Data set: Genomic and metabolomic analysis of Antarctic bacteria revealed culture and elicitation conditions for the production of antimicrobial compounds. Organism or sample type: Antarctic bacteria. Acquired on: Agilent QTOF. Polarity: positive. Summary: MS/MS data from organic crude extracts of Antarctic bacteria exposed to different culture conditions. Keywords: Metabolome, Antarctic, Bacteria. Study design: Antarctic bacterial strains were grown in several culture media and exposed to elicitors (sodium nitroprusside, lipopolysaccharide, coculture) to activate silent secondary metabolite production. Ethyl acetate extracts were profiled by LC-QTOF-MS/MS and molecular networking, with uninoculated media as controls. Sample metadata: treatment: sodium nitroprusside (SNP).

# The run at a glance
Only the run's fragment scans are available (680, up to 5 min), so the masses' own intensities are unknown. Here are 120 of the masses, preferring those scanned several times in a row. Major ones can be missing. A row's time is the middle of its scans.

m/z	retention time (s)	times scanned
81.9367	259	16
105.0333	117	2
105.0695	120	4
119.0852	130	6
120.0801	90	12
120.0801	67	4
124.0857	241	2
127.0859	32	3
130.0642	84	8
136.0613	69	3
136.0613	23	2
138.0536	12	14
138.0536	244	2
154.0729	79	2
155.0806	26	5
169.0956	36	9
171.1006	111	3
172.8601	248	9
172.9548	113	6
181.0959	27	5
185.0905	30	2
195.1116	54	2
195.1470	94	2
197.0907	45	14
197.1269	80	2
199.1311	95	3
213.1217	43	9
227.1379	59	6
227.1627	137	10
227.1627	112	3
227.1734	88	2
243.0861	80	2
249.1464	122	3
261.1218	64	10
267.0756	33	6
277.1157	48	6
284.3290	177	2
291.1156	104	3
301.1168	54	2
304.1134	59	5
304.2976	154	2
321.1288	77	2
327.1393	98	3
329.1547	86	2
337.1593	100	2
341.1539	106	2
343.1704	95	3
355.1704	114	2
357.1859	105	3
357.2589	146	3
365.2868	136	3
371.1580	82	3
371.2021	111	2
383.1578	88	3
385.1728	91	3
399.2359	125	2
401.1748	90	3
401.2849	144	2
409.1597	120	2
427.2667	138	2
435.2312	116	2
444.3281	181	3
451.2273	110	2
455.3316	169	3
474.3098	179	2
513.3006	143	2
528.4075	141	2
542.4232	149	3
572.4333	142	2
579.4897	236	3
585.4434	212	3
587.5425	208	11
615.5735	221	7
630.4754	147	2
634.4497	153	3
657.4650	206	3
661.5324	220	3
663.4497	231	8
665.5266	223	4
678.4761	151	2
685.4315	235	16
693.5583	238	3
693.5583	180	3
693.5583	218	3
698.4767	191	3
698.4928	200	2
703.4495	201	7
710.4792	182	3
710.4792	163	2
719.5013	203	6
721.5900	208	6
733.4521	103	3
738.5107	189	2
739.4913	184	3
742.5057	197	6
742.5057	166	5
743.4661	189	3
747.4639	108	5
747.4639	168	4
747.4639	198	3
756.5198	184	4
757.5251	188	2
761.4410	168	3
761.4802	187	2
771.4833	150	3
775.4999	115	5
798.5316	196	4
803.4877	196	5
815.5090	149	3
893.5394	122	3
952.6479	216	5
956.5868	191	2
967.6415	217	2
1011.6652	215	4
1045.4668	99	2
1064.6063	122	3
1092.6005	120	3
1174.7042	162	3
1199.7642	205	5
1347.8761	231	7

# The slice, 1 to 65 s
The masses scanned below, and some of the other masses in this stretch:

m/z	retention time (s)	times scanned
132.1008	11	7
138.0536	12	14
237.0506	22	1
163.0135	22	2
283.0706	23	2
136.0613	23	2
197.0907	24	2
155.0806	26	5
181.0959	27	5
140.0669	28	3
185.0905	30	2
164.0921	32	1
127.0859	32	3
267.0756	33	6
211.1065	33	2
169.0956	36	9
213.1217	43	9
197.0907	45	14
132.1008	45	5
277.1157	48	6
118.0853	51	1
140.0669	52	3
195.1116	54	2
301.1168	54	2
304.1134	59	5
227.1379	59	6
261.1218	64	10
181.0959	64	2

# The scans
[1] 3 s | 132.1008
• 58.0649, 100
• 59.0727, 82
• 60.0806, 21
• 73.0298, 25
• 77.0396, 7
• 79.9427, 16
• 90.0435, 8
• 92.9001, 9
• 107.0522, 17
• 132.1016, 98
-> Likely formula C6H13NO2 ([M+H]+, ion C6H14NO2+). Confidence 0.90.
Candidates for C6H13NO2 [M+H]+, with the chance of each:
  0.55 Beta-alanine betaine, C[N+](C)(C)CCC(=O)[O-]
  0.45 other

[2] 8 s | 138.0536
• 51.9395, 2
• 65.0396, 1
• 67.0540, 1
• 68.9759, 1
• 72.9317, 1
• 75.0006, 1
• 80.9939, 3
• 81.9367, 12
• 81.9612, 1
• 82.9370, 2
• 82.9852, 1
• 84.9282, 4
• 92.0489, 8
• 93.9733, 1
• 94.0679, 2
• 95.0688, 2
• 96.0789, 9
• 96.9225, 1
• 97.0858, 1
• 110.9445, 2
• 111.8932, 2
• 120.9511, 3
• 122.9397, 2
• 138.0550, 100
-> Mass differences fit CH2O2 to 92.0489. Composition C7H8NO2+; not identified further. This scan alone may not settle the call.

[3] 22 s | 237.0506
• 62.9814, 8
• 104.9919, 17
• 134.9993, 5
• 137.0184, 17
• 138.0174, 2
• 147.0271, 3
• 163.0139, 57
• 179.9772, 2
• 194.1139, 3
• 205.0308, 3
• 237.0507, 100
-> Tentative formulas, best first: C10H9N2O5+ 0.33.

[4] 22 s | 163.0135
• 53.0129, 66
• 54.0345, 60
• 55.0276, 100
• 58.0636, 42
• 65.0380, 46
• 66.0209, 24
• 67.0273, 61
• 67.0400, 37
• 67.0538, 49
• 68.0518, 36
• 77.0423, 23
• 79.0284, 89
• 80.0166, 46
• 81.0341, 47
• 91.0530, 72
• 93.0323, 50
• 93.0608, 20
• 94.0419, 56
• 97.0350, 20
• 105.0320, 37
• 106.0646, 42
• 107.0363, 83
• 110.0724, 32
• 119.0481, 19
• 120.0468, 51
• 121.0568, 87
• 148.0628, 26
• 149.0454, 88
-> Mass differences fit H3PO4 to 65.0380. Small ions: 67.0273 C3H3N2+, 54.0345 C3H4N+, 53.0129 C2HN2+.

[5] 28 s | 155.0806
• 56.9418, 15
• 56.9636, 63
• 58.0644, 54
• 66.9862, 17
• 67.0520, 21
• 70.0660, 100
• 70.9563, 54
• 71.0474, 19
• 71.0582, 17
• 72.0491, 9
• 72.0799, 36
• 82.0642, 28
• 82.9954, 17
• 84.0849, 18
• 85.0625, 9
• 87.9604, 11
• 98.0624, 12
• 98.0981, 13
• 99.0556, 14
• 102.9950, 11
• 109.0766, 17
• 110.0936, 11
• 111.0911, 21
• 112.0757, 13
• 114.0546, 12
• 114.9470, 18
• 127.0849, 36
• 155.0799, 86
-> Mass differences fit CO to 127.0849, HNCO to 112.0757, CO2 to 111.0911. Likely formula C7H10N2O2 ([M+H]+, ion C7H11N2O2+). Confidence 0.79.
Candidates for C7H10N2O2 [M+H]+, with the chance of each:
  0.22 Cyclo-prolylglycine, O=C1NCC(=O)N2CCCC12
  0.07 1,4,5,6,7,8-hexahydro-[1,2]oxazolo[3,4-c]azepin-3-one, O=c1o[nH]c2c1CCCNC2
  0.71 other

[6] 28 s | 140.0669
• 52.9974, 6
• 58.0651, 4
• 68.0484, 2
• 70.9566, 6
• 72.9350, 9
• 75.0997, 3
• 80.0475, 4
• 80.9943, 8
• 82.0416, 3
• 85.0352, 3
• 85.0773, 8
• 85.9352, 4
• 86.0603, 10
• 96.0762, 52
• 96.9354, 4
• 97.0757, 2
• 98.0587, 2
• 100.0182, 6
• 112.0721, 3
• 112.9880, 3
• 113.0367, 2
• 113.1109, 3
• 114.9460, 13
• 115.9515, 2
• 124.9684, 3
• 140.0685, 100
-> Mass differences fit CO2 to 96.0762, C3H9N to 80.9943. Ion formula probably C5H11NNaO2+. This scan alone may not settle the call.

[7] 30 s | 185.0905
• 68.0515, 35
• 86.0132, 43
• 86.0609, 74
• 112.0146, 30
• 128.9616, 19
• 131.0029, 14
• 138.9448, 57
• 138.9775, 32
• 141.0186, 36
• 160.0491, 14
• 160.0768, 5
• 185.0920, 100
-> Composition C8H13N2O3+; not identified further. This scan alone may not settle the call.

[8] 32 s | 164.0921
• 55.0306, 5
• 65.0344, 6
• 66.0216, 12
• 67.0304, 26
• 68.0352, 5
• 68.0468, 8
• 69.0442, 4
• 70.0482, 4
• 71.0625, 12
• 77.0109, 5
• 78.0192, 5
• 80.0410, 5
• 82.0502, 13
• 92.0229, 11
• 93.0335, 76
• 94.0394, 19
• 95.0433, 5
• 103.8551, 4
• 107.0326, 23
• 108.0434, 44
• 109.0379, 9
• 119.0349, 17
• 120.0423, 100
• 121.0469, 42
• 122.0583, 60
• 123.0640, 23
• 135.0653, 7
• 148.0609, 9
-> Mass differences fit C2H7N to 119.0349. Likely 6-dimethylaminopurine, CN(C)c1ncnc2nc[nH]c12 (C7H9N5, [M+H]+). This scan alone may not settle the call. Confidence 0.88.
Candidates for C7H9N5 [M+H]+, with the chance of each:
  0.88 6-dimethylaminopurine, CN(C)c1ncnc2nc[nH]c12
  0.12 other

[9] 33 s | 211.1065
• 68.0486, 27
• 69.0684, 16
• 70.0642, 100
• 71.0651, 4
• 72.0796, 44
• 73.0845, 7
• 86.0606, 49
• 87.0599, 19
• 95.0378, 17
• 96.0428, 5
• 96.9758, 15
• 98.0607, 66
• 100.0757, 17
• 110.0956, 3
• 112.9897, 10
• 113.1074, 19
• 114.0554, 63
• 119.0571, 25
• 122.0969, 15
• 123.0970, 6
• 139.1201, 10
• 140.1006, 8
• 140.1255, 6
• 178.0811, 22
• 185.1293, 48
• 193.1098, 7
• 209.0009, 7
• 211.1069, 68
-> Ion formula probably C10H15N2O3+. Confidence 0.57. Class: Carboxylic acids and derivatives.
Candidates for C10H14N2O3 [M+H]+, with the chance of each:
  0.38 Cyclic-Pro-hyp, O=C1C2CC(O)CN2C(=O)C2CCCN12
  0.62 other

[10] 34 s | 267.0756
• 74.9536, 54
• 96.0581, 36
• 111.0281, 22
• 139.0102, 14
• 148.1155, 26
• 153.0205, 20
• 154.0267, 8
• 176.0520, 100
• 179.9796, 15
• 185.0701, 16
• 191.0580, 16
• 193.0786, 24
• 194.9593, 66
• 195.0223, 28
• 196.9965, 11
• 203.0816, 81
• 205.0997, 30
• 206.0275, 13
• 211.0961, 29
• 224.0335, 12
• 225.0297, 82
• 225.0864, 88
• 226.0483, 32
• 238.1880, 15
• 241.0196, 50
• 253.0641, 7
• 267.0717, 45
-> Mass differences fit C3H6 to 225.0297. Ion formula probably C10H16N2NaO3S+. This scan alone may not settle the call.

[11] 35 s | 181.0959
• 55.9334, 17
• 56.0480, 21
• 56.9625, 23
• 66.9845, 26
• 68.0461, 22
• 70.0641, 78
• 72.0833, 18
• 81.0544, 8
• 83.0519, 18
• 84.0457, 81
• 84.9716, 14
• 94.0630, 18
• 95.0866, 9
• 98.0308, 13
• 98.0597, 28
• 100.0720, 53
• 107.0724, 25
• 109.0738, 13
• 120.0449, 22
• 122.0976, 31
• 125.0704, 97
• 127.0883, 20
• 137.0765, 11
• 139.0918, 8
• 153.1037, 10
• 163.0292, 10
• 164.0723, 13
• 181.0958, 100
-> Ion formula probably C9H13N2O2+. Confidence 0.84.

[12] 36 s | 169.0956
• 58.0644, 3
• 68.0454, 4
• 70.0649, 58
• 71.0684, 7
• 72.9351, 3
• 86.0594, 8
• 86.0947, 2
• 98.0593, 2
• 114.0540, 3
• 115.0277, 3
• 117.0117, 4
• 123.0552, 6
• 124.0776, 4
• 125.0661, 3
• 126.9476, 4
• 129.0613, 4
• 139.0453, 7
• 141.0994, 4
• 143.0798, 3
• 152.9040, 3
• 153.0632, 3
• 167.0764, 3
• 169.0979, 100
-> Mass differences fit C2H6O to 123.0552. Ion formula probably C8H13N2O2+. Confidence 0.86.

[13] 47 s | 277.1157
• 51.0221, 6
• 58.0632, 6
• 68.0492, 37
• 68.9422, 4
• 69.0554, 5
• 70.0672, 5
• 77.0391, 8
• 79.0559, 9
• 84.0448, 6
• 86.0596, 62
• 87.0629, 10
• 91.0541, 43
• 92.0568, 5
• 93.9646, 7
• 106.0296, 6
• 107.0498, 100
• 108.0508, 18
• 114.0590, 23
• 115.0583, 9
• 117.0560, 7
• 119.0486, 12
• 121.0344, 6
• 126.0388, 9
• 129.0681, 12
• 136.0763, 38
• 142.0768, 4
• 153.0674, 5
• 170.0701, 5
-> [M+H]+ of C14H16N2O4; probably cyclo(3-Hydroxy-Pro-Tyr), O=C1NC(Cc2ccc(O)cc2)C(=O)N2CC(O)CC12 or a near isomer. Confidence 0.72. Class: Carboxylic acids and derivatives.

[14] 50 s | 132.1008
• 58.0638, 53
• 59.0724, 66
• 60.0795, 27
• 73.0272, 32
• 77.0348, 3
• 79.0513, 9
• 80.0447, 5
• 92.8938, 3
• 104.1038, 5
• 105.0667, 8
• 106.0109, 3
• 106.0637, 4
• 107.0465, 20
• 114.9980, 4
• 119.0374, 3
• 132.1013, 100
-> Mass differences fit C3H9N to 73.0272. Composition C6H14NO2+; not identified further. This scan alone may not settle the call. Confidence 0.98.
Candidates, with the chance of each:
  0.17 (2-hydroxy-3-oxopropyl)-trimethylazanium, C[N+](C)(C)CC(O)C=O as [M]+
  0.13 Beta-alanine betaine, C[N+](C)(C)CCC(=O)[O-] as [M+H]+
  0.70 other

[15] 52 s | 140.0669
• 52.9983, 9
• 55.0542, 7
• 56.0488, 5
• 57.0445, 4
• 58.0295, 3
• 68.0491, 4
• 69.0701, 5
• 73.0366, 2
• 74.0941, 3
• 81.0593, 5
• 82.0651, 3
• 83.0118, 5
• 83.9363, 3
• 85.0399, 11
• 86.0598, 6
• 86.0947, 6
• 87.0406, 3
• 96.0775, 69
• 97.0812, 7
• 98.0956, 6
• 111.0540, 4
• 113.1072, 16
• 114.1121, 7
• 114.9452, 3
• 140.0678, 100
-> Mass differences fit CO2 to 96.0775. Likely formula C5H11NO2 ([M+Na]+, ion C5H11NNaO2+). This scan alone may not settle the call. Confidence 0.77.

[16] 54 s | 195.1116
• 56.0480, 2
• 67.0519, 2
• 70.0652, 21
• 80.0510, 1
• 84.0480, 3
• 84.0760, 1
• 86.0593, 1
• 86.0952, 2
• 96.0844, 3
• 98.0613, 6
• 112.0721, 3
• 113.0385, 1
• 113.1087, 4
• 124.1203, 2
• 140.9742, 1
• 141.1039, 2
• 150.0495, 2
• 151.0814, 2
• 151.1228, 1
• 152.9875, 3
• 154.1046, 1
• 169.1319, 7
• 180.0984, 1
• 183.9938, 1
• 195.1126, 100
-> Ion formula probably C10H15N2O2+. Confidence 0.52.
Candidates for C10H14N2O2 [M+H]+, with the chance of each:
  0.34 O=C1C2CCCN2C(=O)C2CCCN12
  0.66 other

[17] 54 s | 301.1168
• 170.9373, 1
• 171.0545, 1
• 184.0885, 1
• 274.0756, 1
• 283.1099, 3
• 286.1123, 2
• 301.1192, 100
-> Ion formula probably C16H17N2O4+.

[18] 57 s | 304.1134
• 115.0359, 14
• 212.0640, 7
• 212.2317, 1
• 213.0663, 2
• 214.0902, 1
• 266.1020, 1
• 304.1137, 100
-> Ion formula probably C14H19NNaO5+. Confidence 0.81.

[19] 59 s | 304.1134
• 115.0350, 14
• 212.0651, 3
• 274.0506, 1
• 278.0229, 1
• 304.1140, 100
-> Ion formula probably C14H19NNaO5+. This scan alone may not settle the call. Confidence 0.79.

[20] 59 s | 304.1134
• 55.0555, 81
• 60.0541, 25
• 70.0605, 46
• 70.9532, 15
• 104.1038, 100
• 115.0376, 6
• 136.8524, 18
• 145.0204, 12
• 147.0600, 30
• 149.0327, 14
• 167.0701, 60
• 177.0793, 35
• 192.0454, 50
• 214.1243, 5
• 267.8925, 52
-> Ion formula probably C14H19NNaO5+. This scan alone may not settle the call. Some main peaks are unassigned, so the spectrum may be mixed.

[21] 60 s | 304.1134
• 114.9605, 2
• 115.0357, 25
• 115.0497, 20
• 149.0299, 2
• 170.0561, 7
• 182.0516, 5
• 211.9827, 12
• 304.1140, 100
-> Ion formula probably C14H19NNaO5+. This scan alone may not settle the call.

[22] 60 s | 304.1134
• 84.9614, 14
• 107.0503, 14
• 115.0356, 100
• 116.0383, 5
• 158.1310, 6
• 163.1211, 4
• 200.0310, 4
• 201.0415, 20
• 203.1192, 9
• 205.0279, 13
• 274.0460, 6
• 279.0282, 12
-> Ion formula probably C14H19NNaO5+. This scan alone may not settle the call. Confidence 0.79.

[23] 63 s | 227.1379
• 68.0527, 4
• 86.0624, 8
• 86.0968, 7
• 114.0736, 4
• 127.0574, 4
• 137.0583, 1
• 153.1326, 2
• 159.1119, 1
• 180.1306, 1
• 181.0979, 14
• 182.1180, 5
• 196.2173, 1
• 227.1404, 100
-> Mass differences fit CH3NO to 182.1180, C2H6O to 181.0979. Ion formula probably C11H19N2O3+. Confidence 0.54.

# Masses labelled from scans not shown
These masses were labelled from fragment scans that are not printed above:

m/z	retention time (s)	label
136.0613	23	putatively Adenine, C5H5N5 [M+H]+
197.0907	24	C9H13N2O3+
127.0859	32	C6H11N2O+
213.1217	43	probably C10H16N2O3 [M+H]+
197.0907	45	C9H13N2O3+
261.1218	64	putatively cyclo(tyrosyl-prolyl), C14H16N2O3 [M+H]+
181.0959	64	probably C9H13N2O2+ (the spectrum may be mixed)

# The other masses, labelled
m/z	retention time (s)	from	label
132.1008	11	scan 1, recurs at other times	probably C6H13NO2 [M+H]+ (perhaps background, or a peak's tail)
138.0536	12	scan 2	probably C7H8NO2+
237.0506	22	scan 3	unknown
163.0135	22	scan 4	unknown
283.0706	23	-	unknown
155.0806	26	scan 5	probably C7H10N2O2 [M+H]+
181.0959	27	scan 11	tentatively C9H13N2O2+
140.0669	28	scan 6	tentatively C5H11NNaO2+
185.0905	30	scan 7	probably C8H13N2O3+
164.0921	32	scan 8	likely 6-dimethylaminopurine, C7H9N5 [M+H]+
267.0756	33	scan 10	tentatively C10H16N2NaO3S+
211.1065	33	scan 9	tentatively C10H15N2O3+
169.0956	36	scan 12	tentatively C8H13N2O2+
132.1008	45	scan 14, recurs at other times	probably C6H14NO2+ (perhaps background, or a peak's tail)
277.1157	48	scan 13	likely cyclo(3-Hydroxy-Pro-Tyr) or an isomer, C14H16N2O4 [M+H]+
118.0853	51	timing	probably [M+H]+ of the molecule that gives 140.0669 (C5H11NO2)
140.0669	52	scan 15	probably C5H11NO2 [M+Na]+
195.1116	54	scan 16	tentatively C10H15N2O2+
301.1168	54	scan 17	tentatively C16H17N2O4+
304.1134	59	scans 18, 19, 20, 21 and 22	tentatively C14H19NNaO5+
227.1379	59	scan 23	tentatively C11H19N2O3+

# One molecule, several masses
- At 52 s, 2 masses probably come from one molecule, C5H11NO2: 140.0669 [M+Na]+ and 118.0853 [M+H]+.